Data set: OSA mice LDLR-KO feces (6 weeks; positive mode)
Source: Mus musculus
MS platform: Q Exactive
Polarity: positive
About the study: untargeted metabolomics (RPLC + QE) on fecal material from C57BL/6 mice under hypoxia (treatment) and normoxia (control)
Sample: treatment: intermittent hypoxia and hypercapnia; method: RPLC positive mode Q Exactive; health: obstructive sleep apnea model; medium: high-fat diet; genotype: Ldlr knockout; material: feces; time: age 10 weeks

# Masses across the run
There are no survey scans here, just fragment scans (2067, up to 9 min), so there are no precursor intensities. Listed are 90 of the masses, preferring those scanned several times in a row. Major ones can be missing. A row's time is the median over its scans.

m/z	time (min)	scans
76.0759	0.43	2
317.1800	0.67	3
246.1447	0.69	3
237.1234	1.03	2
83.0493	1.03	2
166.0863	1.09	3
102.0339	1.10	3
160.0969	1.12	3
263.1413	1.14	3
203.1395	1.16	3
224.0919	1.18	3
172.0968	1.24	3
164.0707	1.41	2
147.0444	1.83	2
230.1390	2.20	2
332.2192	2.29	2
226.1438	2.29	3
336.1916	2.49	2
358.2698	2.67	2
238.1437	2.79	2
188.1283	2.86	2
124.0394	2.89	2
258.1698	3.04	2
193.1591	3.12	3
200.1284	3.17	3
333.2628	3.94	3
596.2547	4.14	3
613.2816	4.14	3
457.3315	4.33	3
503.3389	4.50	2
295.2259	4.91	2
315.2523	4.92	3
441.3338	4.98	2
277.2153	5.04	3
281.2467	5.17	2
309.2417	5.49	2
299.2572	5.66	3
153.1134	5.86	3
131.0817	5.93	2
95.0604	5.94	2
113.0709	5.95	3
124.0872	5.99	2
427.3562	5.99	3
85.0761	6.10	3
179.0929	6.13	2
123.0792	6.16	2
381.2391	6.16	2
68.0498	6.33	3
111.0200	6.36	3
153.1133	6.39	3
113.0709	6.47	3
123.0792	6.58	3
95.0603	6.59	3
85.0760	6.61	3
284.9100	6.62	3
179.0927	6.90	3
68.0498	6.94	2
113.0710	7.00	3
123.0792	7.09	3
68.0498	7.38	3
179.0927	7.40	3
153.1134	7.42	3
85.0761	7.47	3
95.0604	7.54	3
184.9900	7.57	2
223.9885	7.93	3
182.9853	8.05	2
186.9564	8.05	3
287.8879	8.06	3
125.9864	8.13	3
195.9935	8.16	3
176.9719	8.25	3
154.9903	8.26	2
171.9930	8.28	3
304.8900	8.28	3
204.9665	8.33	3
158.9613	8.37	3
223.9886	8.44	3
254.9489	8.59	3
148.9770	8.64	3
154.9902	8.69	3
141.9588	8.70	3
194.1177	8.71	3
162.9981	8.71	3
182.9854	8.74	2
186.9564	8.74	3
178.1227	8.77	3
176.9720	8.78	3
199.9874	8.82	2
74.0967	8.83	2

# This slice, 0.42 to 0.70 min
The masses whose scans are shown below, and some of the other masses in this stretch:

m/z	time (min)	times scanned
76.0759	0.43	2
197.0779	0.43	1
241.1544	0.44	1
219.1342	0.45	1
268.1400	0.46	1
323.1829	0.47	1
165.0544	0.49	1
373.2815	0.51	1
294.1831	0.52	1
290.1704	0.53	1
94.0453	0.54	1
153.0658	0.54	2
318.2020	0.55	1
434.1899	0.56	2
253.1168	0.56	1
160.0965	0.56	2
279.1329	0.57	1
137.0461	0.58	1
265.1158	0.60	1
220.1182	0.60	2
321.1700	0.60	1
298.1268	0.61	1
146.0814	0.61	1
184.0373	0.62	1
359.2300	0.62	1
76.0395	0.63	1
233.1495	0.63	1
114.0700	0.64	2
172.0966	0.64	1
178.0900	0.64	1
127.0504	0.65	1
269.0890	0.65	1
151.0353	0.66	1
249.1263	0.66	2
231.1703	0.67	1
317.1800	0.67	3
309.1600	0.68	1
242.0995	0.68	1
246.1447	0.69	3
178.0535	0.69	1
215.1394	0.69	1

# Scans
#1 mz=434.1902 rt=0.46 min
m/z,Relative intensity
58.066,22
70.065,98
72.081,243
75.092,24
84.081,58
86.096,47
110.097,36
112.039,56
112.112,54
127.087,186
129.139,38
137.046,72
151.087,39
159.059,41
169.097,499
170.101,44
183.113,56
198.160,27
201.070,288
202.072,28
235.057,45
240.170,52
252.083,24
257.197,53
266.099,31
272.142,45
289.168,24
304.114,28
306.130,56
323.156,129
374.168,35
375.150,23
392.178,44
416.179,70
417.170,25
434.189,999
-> C17H32N5O4S2+; most likely C17H31N5O4S2 as [M+H]+. No structure assigned. (p = 0.87). Class: Carboxylic acids and derivatives.
Peak formulas, by exact mass:
  434.189 = precursor
  416.179 = C17H30N5O3S2+ (H2O lost)
  392.178 = C15H30N5O3S2+ (C2H2O lost)
  375.150 = C15H27N4O3S2+ (C2H5NO lost)
  374.168 = C15H28N5O2S2+ (C2H4O2 lost)
  272.142 = C12H22N3O2S+ (C5H10N2O2S lost)
  266.099 = C9H20N3O2S2+ (C8H12N2O2 lost)
  257.197 = C12H25N4O2+ (C5H7NO2S2 lost)
  240.170 = C12H22N3O2+ (C5H10N2O2S2 lost)
  198.160 = C10H20N3O+
  183.113 = C9H15N2O2+
  169.097 = C8H13N2O2+
  159.059 = C6H11N2OS+
  151.087 = C8H11N2O+
  129.139 = C7H17N2+
  127.087 = C6H11N2O+
  112.112 = C7H14N+
  112.039 = C5H6NO2+
  110.097 = C7H12N+
  86.096 = C5H12N+
  84.081 = C5H10N+
  75.092 = C3H11N2+
  72.081 = C4H10N+
  70.065 = C4H8N+
  58.066 = C3H8N+

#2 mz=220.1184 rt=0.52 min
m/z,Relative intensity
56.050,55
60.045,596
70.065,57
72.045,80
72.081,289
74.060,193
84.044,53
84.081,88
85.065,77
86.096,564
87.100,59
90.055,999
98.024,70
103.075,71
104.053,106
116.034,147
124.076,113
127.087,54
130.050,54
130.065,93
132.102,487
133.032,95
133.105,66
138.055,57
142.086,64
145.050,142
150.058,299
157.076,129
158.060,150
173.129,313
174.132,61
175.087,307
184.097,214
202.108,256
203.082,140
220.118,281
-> [M+H]+ of C9H17NO5; best candidate, uncertain: pantothenic acid, CC(C)(CO)C(O)C(=O)NCCC(=O)O. (p = 0.57).
Ranked candidates for C9H17NO5 [M+H]+:
  pantothenic acid, CC(C)(CO)C(O)C(=O)NCCC(=O)O: 0.57
  something else: 0.43
Peak formulas, by exact mass:
  220.118 = precursor
  202.108 = C9H16NO4+ (H2O lost)
  184.097 = C9H14NO3+ (2 H2O lost)
  145.050 = C6H9O4+ (C3H9NO lost)
  142.086 = C7H12NO2+ (C2H6O3 lost)
  138.055 = C7H8NO2+
  132.102 = C6H14NO2+ (C3H4O3 lost)
  130.065 = C9H8N+
  130.050 = C5H8NO3+ (C4H10O2 lost)
  124.076 = C7H10NO+
  116.034 = C4H6NO3+ (C5H12O2 lost)
  103.075 = C5H11O2+ (C4H7NO3 lost)
  98.024 = C4H4NO2+
  90.055 = C3H8NO2+ (C6H10O3 lost)
  86.096 = C5H12N+ (C4H6O5 lost)
  85.065 = C5H9O+ (C4H9NO4 lost)
  84.081 = C5H10N+ (C4H8O5 lost)
  84.044 = C4H6NO+ (C5H12O4 lost)
  74.060 = C3H8NO+ (C6H10O4 lost)
  72.081 = C4H10N+ (C5H8O5 lost)
  72.045 = C3H6NO+ (C6H12O4 lost)
  70.065 = C4H8N+ (C5H10O5 lost)
  60.045 = C2H6NO+ (C7H12O4 lost)
  56.050 = C3H6N+ (C6H12O5 lost)

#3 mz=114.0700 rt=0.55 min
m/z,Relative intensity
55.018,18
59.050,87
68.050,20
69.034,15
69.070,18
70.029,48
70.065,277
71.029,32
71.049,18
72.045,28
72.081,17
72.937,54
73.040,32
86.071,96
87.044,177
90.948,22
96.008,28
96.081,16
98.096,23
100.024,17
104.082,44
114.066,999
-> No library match. No formula scored well. Fragments with one fitting formula: 55.018 C3H3O+.

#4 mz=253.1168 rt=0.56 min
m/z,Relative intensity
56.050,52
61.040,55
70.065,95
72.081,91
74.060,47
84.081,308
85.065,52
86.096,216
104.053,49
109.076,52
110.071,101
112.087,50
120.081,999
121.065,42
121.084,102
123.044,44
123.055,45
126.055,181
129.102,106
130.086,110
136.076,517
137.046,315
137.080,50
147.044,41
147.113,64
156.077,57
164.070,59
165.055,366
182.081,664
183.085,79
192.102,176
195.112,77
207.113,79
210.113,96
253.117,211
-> Tentatively H-Phe-Ser-OH, NC(Cc1ccccc1)C(=O)NC(CO)C(=O)O or a related isomer (C12H16N2O4, [M+H]+). (p = 0.52). Class: Carboxylic acids and derivatives.
Ranked candidates for C12H16N2O4 [M+H]+:
  H-Phe-Ser-OH, NC(Cc1ccccc1)C(=O)NC(CO)C(=O)O: 0.40
  CC(N)C(=O)NC(Cc1ccc(O)cc1)C(=O)O: 0.07
  something else: 0.53
Peak formulas, by exact mass:
  253.117 = precursor
  210.113 = C11H16NO3+ (HNCO lost)
  207.113 = C11H15N2O2+ (CH2O2 lost)
  195.112 = C10H15N2O2+ (C2H2O2 lost)
  192.102 = C11H14NO2+ (CH3NO2 lost)
  182.081 = C9H12NO3+ (C3H5NO lost)
  165.055 = C9H9O3+ (C3H8N2O lost)
  164.070 = C9H10NO2+ (C3H7NO2 lost)
  147.044 = C9H7O2+ (C3H10N2O2 lost)
  136.076 = C8H10NO+ (C4H7NO3 lost)
  130.086 = C6H12NO2+ (C6H5NO2 lost)
  129.102 = C6H13N2O+ (C6H4O3 lost)
  126.055 = C6H8NO2+ (C6H9NO2 lost)
  123.055 = C6H7N2O+ (C6H10O3 lost)
  123.044 = C7H7O2+ (C5H10N2O2 lost)
  121.065 = C8H9O+ (C4H8N2O3 lost)
  120.081 = C8H10N+ (C4H7NO4 lost)
  109.076 = C6H9N2+ (C6H8O4 lost)
  86.096 = C5H12N+ (C7H5NO4 lost)
  85.065 = C5H9O+ (C7H8N2O3 lost)
  84.081 = C5H10N+ (C7H7NO4 lost)
  74.060 = C3H8NO+ (C9H9NO3 lost)
  72.081 = C4H10N+ (C8H7NO4 lost)
  70.065 = C4H8N+ (C8H9NO4 lost)
  56.050 = C3H6N+ (C9H11NO4 lost)

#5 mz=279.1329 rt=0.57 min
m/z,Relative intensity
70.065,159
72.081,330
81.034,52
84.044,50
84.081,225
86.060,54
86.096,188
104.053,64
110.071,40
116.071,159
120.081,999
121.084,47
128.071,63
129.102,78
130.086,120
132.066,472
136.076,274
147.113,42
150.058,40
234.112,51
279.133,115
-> Tentatively NC(Cc1ccccc1)C(=O)N1CC(O)CC1C(=O)O or a related isomer (C14H18N2O4, [M+H]+). (p = 0.50).
Ranked candidates for C14H18N2O4 [M+H]+:
  NC(Cc1ccccc1)C(=O)N1CC(O)CC1C(=O)O: 0.39
  something else: 0.61
Peak formulas, by exact mass:
  279.133 = precursor
  234.112 = C13H16NO3+ (CH3NO lost)
  147.113 = C6H15N2O2+ (C8H4O2 lost)
  136.076 = C8H10NO+ (C6H9NO3 lost)
  132.066 = C5H10NO3+ (C9H9NO lost)
  130.086 = C6H12NO2+ (C8H7NO2 lost)
  129.102 = C6H13N2O+ (C8H6O3 lost)
  128.071 = C6H10NO2+ (C8H9NO2 lost)
  120.081 = C8H10N+ (C6H9NO4 lost)
  116.071 = C5H10NO2+ (C9H9NO2 lost)
  86.096 = C5H12N+ (C9H7NO4 lost)
  86.060 = C4H8NO+ (C10H11NO3 lost)
  84.081 = C5H10N+ (C9H9NO4 lost)
  84.044 = C4H6NO+ (C10H13NO3 lost)
  81.034 = C5H5O+ (C9H14N2O3 lost)
  72.081 = C4H10N+
  70.065 = C4H8N+

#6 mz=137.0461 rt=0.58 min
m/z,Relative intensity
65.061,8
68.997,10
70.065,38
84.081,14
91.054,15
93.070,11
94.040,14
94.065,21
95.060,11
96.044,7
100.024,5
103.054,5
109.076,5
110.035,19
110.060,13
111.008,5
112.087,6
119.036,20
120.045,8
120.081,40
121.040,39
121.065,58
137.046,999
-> Tentative composition C5H5N4O+. A better scan would help confirm this.

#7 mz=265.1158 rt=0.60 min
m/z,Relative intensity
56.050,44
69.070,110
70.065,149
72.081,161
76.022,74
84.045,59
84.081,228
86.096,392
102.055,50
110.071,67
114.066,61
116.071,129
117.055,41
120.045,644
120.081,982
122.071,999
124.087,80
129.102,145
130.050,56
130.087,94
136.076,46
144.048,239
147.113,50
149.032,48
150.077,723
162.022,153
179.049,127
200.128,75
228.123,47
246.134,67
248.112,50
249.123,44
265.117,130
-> The ion is C11H18N2NaO4+. This ion alone may not settle the call. (p = 0.97).
Peak formulas, by exact mass:
  265.117 = precursor
  228.123 = C11H18NO4+ (NNa lost)
  200.128 = C10H18NO3+ (CNNaO lost)
  150.077 = C5H12NO4+ (C6H6NNa lost)
  149.032 = C5H6N2NaO2+ (C6H12O2 lost)
  147.113 = C6H15N2O2+ (C5H3NaO2 lost)
  136.076 = C8H10NO+ (C3H8NNaO3 lost)
  130.087 = C6H12NO2+ (C5H6NNaO2 lost)
  130.050 = C5H8NO3+ (C6H10NNaO lost)
  129.102 = C6H13N2O+ (C5H5NaO3 lost)
  120.081 = C8H10N+ (C3H8NNaO4 lost)
  120.045 = C7H6NO+
  117.055 = C5H9O3+ (C6H9N2NaO lost)
  116.071 = C5H10NO2+ (C6H8NNaO2 lost)
  102.055 = C4H8NO2+ (C7H10NNaO2 lost)
  86.096 = C5H12N+ (C6H6NNaO4 lost)
  84.081 = C5H10N+ (C6H8NNaO4 lost)
  84.045 = C4H6NO+ (C7H12NNaO3 lost)
  72.081 = C4H10N+ (C7H8NNaO4 lost)
  70.065 = C4H8N+ (C7H10NNaO4 lost)
  69.070 = C5H9+ (C6H9N2NaO4 lost)
  56.050 = C3H6N+

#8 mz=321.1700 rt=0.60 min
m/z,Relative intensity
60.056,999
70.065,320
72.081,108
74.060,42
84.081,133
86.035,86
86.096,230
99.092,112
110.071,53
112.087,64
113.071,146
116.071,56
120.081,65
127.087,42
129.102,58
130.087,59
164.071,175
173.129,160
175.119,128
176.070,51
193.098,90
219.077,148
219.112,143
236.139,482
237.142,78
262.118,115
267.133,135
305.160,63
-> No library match. No formula scored well. Fragments with one fitting formula: 120.081 C8H10N+, 116.071 C5H10NO2+, 113.071 C5H9N2O+, 99.092 C5H11N2+, 86.096 C5H12N+, 84.081 C5H10N+, 72.081 C4H10N+, 70.065 C4H8N+. Commonly read as 86.096 (leucine or isoleucine immonium), 70.065 (proline immonium), though other structures fit.

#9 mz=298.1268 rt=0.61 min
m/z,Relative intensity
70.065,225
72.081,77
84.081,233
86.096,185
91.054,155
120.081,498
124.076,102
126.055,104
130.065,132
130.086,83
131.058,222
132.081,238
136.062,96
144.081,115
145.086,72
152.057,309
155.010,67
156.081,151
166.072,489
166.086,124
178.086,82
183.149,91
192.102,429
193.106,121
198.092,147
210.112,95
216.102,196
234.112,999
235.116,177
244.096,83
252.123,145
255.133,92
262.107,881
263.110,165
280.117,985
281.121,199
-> C14H20NO6+; most likely C14H19NO6 as [M+H]+. No structure assigned. (p = 0.89). Class: Carboxylic acids and derivatives.
Ranked candidates for C14H19NO6 [M+H]+:
  O=C(O)C(Cc1ccccc1)NCC(=O)C(O)C(O)CO: 0.22
  O=C(O)C(Cc1ccccc1)NCC1(O)OCC(O)C1O: 0.18
  O=CC(NC(Cc1ccccc1)C(=O)O)C(O)C(O)CO (in silico): 0.03
  something else: 0.57
Peak formulas, by exact mass:
  280.117 = C14H18NO5+ (H2O lost)
  262.107 = C14H16NO4+ (2 H2O lost)
  252.123 = C13H18NO4+ (CH2O2 lost)
  244.096 = C14H14NO3+ (3 H2O lost)
  234.112 = C13H16NO3+ (CH2O2 + H2O lost)
  216.102 = C13H14NO2+
  210.112 = C11H16NO3+ (C3H4O3 lost)
  198.092 = C13H12NO+
  192.102 = C11H14NO2+ (C3H6O4 lost)
  178.086 = C10H12NO2+ (C4H8O4 lost)
  166.086 = C9H12NO2+ (C5H8O4 lost)
  166.072 = C5H12NO5+ (C9H8O lost)
  156.081 = C11H10N+
  152.057 = C4H10NO5+ (C10H10O lost)
  145.086 = C7H13O3+ (C7H7NO3 lost)
  144.081 = C10H10N+ (C4H10O6 lost)
  132.081 = C9H10N+ (C5H10O6 lost)
  130.086 = C6H12NO2+ (C8H8O4 lost)
  130.065 = C9H8N+ (C5H12O6 lost)
  126.055 = C6H8NO2+ (C8H12O4 lost)
  124.076 = C7H10NO+ (C7H10O5 lost)
  120.081 = C8H10N+ (C6H10O6 lost)
  91.054 = C7H7+
  86.096 = C5H12N+
  84.081 = C5H10N+
  72.081 = C4H10N+
  70.065 = C4H8N+

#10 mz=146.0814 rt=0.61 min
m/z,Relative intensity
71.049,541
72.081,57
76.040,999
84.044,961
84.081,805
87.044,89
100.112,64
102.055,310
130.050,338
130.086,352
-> C6H12NO3+; most likely C6H11NO3 as [M+H]+. No structure assigned. (p = 0.96). Class: Carboxylic acids and derivatives.
Peak formulas, by exact mass:
  130.050 = C5H8NO3+ (CH4 lost)
  102.055 = C4H8NO2+ (C2H4O lost)
  87.044 = C4H7O2+ (C2H5NO lost)
  84.081 = C5H10N+ (CH2O3 lost)
  84.044 = C4H6NO+ (C2H6O2 lost)
  76.040 = C2H6NO2+ (C4H6O lost)
  72.081 = C4H10N+ (C2H2O3 lost)
  71.049 = C4H7O+ (C2H5NO2 lost)

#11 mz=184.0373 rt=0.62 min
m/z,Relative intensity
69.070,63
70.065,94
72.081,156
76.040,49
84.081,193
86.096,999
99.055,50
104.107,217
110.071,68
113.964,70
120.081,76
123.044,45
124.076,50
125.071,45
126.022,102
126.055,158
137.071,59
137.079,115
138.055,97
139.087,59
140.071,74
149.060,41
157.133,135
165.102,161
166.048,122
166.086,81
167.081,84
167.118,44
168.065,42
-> Appears at about the same time as scan 10, and the two masses fit one molecule, C6H11NO3, as [M+H]+ there and [M+K]+ here. That would make the ion C6H11KNO3+.

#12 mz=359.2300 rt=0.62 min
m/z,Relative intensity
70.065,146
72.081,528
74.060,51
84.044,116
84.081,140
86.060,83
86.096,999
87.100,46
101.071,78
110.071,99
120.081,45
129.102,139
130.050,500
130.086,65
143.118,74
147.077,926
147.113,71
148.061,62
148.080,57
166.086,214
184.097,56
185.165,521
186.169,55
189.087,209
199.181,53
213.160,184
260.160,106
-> C16H31N4O5+; most likely C16H30N4O5 as [M+H]+. No structure assigned. (p = 0.95).
Ranked candidates for C16H30N4O5 [M+H]+:
  Val-Leu-Gln, CC(C)CC(NC(=O)C(N)C(C)C)C(=O)NC(CCC(N)=O)C(=O)O: 0.21
  Val-Ile-Gln, CCC(C)C(NC(=O)C(N)C(C)C)C(=O)NC(CCC(N)=O)C(=O)O: 0.12
  something else: 0.67
Peak formulas, by exact mass:
  260.160 = C11H22N3O4+ (C5H9NO lost)
  213.160 = C11H21N2O2+ (C5H10N2O3 lost)
  199.181 = C11H23N2O+ (C5H8N2O4 lost)
  189.087 = C7H13N2O4+ (C9H18N2O lost)
  185.165 = C10H21N2O+ (C6H10N2O4 lost)
  184.097 = C9H14NO3+ (C7H17N3O2 lost)
  166.086 = C9H12NO2+ (C7H19N3O3 lost)
  148.061 = C5H10NO4+
  147.113 = C6H15N2O2+
  147.077 = C5H11N2O3+
  143.118 = C7H15N2O+
  130.086 = C6H12NO2+
  130.050 = C5H8NO3+
  129.102 = C6H13N2O+
  120.081 = C8H10N+
  110.071 = C5H8N3+
  101.071 = C4H9N2O+
  86.096 = C5H12N+
  86.060 = C4H8NO+
  84.081 = C5H10N+
  84.044 = C4H6NO+
  74.060 = C3H8NO+
  72.081 = C4H10N+
  70.065 = C4H8N+

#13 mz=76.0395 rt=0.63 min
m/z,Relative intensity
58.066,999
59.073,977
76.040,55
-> Tentative composition C2H6NO2+. Some main peaks are unassigned, so the spectrum may be mixed.

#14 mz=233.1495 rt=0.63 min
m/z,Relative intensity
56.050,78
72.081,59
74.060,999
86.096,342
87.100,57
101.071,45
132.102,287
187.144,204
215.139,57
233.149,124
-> The ion is C10H21N2O4+. (p = 1.00). Class: Carboxylic acids and derivatives.
Peak formulas, by exact mass:
  233.149 = precursor
  215.139 = C10H19N2O3+ (H2O lost)
  187.144 = C9H19N2O2+ (CH2O2 lost)
  132.102 = C6H14NO2+ (C4H7NO2 lost)
  101.071 = C4H9N2O+ (C6H12O3 lost)
  86.096 = C5H12N+ (C5H9NO4 lost)
  74.060 = C3H8NO+ (C7H13NO3 lost)
  72.081 = C4H10N+ (C6H11NO4 lost)
  56.050 = C3H6N+ (C7H15NO4 lost)

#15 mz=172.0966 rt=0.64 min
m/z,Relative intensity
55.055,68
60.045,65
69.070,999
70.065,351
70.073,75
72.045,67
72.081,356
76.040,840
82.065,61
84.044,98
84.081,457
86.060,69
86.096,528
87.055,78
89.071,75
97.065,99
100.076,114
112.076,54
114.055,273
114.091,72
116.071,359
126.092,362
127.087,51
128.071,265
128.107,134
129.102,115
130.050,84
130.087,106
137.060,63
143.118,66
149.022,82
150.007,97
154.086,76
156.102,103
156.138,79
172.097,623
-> The ion is C8H14NO3+. (p = 1.00). Class: Carboxylic acids and derivatives.
Peak formulas, by exact mass:
  172.097 = precursor
  154.086 = C8H12NO2+ (H2O lost)
  137.060 = C8H9O2+ (H2O + NH3 lost)
  130.087 = C6H12NO2+ (C2H2O lost)
  130.050 = C5H8NO3+ (C3H6 lost)
  128.107 = C7H14NO+ (CO2 lost)
  128.071 = C6H10NO2+ (C2H4O lost)
  126.092 = C7H12NO+ (CH2O2 lost)
  116.071 = C5H10NO2+ (C3H4O lost)
  114.091 = C6H12NO+ (C2H2O2 lost)
  114.055 = C5H8NO2+ (C3H6O lost)
  112.076 = C6H10NO+ (C2H4O2 lost)
  100.076 = C5H10NO+ (C3H4O2 lost)
  97.065 = C6H9O+ (C2H5NO2 lost)
  86.096 = C5H12N+ (C3H2O3 lost)
  86.060 = C4H8NO+ (C4H6O2 lost)
  84.081 = C5H10N+ (C3H4O3 lost)
  84.044 = C4H6NO+ (C4H8O2 lost)
  82.065 = C5H8N+ (C3H6O3 lost)
  76.040 = C2H6NO2+ (C6H8O lost)
  72.081 = C4H10N+ (C4H4O3 lost)
  72.045 = C3H6NO+ (C5H8O2 lost)
  70.065 = C4H8N+ (C4H6O3 lost)
  69.070 = C5H9+ (C3H5NO3 lost)
  60.045 = C2H6NO+ (C6H8O2 lost)
  55.055 = C4H7+ (C4H7NO3 lost)

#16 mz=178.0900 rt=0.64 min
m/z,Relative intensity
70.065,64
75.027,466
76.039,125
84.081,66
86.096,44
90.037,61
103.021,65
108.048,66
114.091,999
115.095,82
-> Tentative composition C7H16NO2S+. (p = 0.79).
Peak formulas, by exact mass:
  114.091 = C6H12NO+ (CH4OS lost)
  108.048 = C3H10NOS+ (C4H6O lost)
  103.021 = C4H7OS+ (C3H9NO lost)
  90.037 = C3H8NS+ (C4H8O2 lost)
  86.096 = C5H12N+ (C2H4O2S lost)
  84.081 = C5H10N+ (C2H6O2S lost)
  76.039 = C2H6NO2+ (C5H10S lost)
  75.027 = C3H7S+ (C4H9NO2 lost)
  70.065 = C4H8N+ (C3H8O2S lost)

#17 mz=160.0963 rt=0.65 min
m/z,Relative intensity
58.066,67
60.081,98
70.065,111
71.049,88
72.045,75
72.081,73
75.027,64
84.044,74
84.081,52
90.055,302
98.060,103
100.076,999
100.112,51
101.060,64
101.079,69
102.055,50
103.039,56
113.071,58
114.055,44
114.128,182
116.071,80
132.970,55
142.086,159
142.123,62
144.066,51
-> C7H14NO3+; most likely C7H13NO3 as [M+H]+. No structure assigned. (p = 0.95).
Peak formulas, by exact mass:
  144.066 = C6H10NO3+ (CH4 lost)
  142.086 = C7H12NO2+ (H2O lost)
  116.071 = C5H10NO2+ (C2H4O lost)
  114.055 = C5H8NO2+ (C2H6O lost)
  103.039 = C4H7O3+ (C3H7N lost)
  102.055 = C4H8NO2+ (C3H6O lost)
  101.060 = C5H9O2+ (C2H5NO lost)
  100.076 = C5H10NO+ (C2H4O2 lost)
  98.060 = C5H8NO+ (C2H6O2 lost)
  90.055 = C3H8NO2+ (C4H6O lost)
  84.081 = C5H10N+ (C2H4O3 lost)
  84.044 = C4H6NO+ (C3H8O2 lost)
  72.081 = C4H10N+ (C3H4O3 lost)
  72.045 = C3H6NO+ (C4H8O2 lost)
  71.049 = C4H7O+ (C3H7NO2 lost)
  70.065 = C4H8N+ (C3H6O3 lost)
  60.081 = C3H10N+ (C4H4O3 lost)
  58.066 = C3H8N+ (C4H6O3 lost)

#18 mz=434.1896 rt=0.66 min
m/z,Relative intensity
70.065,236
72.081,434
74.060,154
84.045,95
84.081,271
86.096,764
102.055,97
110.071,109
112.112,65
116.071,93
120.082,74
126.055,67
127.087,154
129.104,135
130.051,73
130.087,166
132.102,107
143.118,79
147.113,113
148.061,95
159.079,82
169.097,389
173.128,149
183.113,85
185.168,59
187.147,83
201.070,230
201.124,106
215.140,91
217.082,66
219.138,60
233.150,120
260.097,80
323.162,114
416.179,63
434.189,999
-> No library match. Formula candidates: C21H28N3O7+, score 0.11. Fragments with one fitting formula: 130.051 C5H8NO3+, 116.071 C5H10NO2+, 112.112 C7H14N+, 102.055 C4H8NO2+, 86.096 C5H12N+, 84.081 C5H10N+, 84.045 C4H6NO+, 74.060 C3H8NO+, 72.081 C4H10N+, 70.065 C4H8N+. Commonly read as 86.096 (leucine or isoleucine immonium), 84.081 (lysine or pipecolate immonium), 70.065 (proline immonium), though other structures fit.

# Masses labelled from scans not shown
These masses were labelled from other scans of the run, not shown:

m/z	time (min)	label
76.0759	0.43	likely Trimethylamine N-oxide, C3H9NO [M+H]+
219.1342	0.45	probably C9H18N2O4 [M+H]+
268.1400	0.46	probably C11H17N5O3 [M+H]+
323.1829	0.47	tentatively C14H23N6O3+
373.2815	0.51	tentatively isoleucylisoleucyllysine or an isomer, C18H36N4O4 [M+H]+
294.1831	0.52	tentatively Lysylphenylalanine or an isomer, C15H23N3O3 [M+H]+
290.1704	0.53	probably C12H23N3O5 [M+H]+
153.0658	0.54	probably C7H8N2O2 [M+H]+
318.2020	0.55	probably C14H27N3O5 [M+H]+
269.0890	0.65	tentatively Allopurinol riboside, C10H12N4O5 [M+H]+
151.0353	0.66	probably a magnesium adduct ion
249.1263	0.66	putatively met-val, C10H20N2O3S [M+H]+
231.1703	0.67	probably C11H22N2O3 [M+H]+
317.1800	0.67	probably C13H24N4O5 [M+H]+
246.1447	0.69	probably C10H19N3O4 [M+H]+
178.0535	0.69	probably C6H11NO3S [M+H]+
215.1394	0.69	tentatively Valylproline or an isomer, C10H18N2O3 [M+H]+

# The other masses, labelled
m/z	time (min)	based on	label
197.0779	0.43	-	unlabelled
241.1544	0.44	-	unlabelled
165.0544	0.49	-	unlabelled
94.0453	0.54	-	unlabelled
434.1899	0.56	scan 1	probably C17H31N5O4S2 [M+H]+
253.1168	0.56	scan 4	tentatively H-Phe-Ser-OH or an isomer, C12H16N2O4 [M+H]+
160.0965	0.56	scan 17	probably C7H13NO3 [M+H]+
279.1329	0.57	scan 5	tentatively NC(Cc1ccccc1)C(=O)N1CC(O)CC1C(=O)O or an isomer, C14H18N2O4 [M+H]+
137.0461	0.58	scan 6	tentatively C5H5N4O+
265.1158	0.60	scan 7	probably C11H18N2NaO4+
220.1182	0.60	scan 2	tentatively pantothenic acid, C9H17NO5 [M+H]+
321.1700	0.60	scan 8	unlabelled
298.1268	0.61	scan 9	probably C14H19NO6 [M+H]+
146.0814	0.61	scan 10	probably C6H11NO3 [M+H]+
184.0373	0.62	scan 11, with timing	probably [M+K]+ of the molecule that gives 146.0814 (C6H11NO3)
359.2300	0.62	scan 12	probably C16H30N4O5 [M+H]+
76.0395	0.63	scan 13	tentatively C2H6NO2+ (the spectrum may be mixed)
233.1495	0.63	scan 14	C10H21N2O4+
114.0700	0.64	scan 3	unlabelled
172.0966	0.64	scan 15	C8H14NO3+
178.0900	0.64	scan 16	tentatively C7H16NO2S+
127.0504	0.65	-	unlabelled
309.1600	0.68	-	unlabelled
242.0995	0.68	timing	probably [M+Na]+ of the molecule that gives 220.1182 (tentatively pantothenic acid)

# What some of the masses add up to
- At 0.60 min, 2 masses probably come from one molecule, tentatively pantothenic acid (C9H17NO5): 220.1182 [M+H]+ and 242.0995 [M+Na]+.
- At 0.61 min, 2 masses probably come from one molecule, C6H11NO3: 146.0814 [M+H]+ and 184.0373 [M+K]+.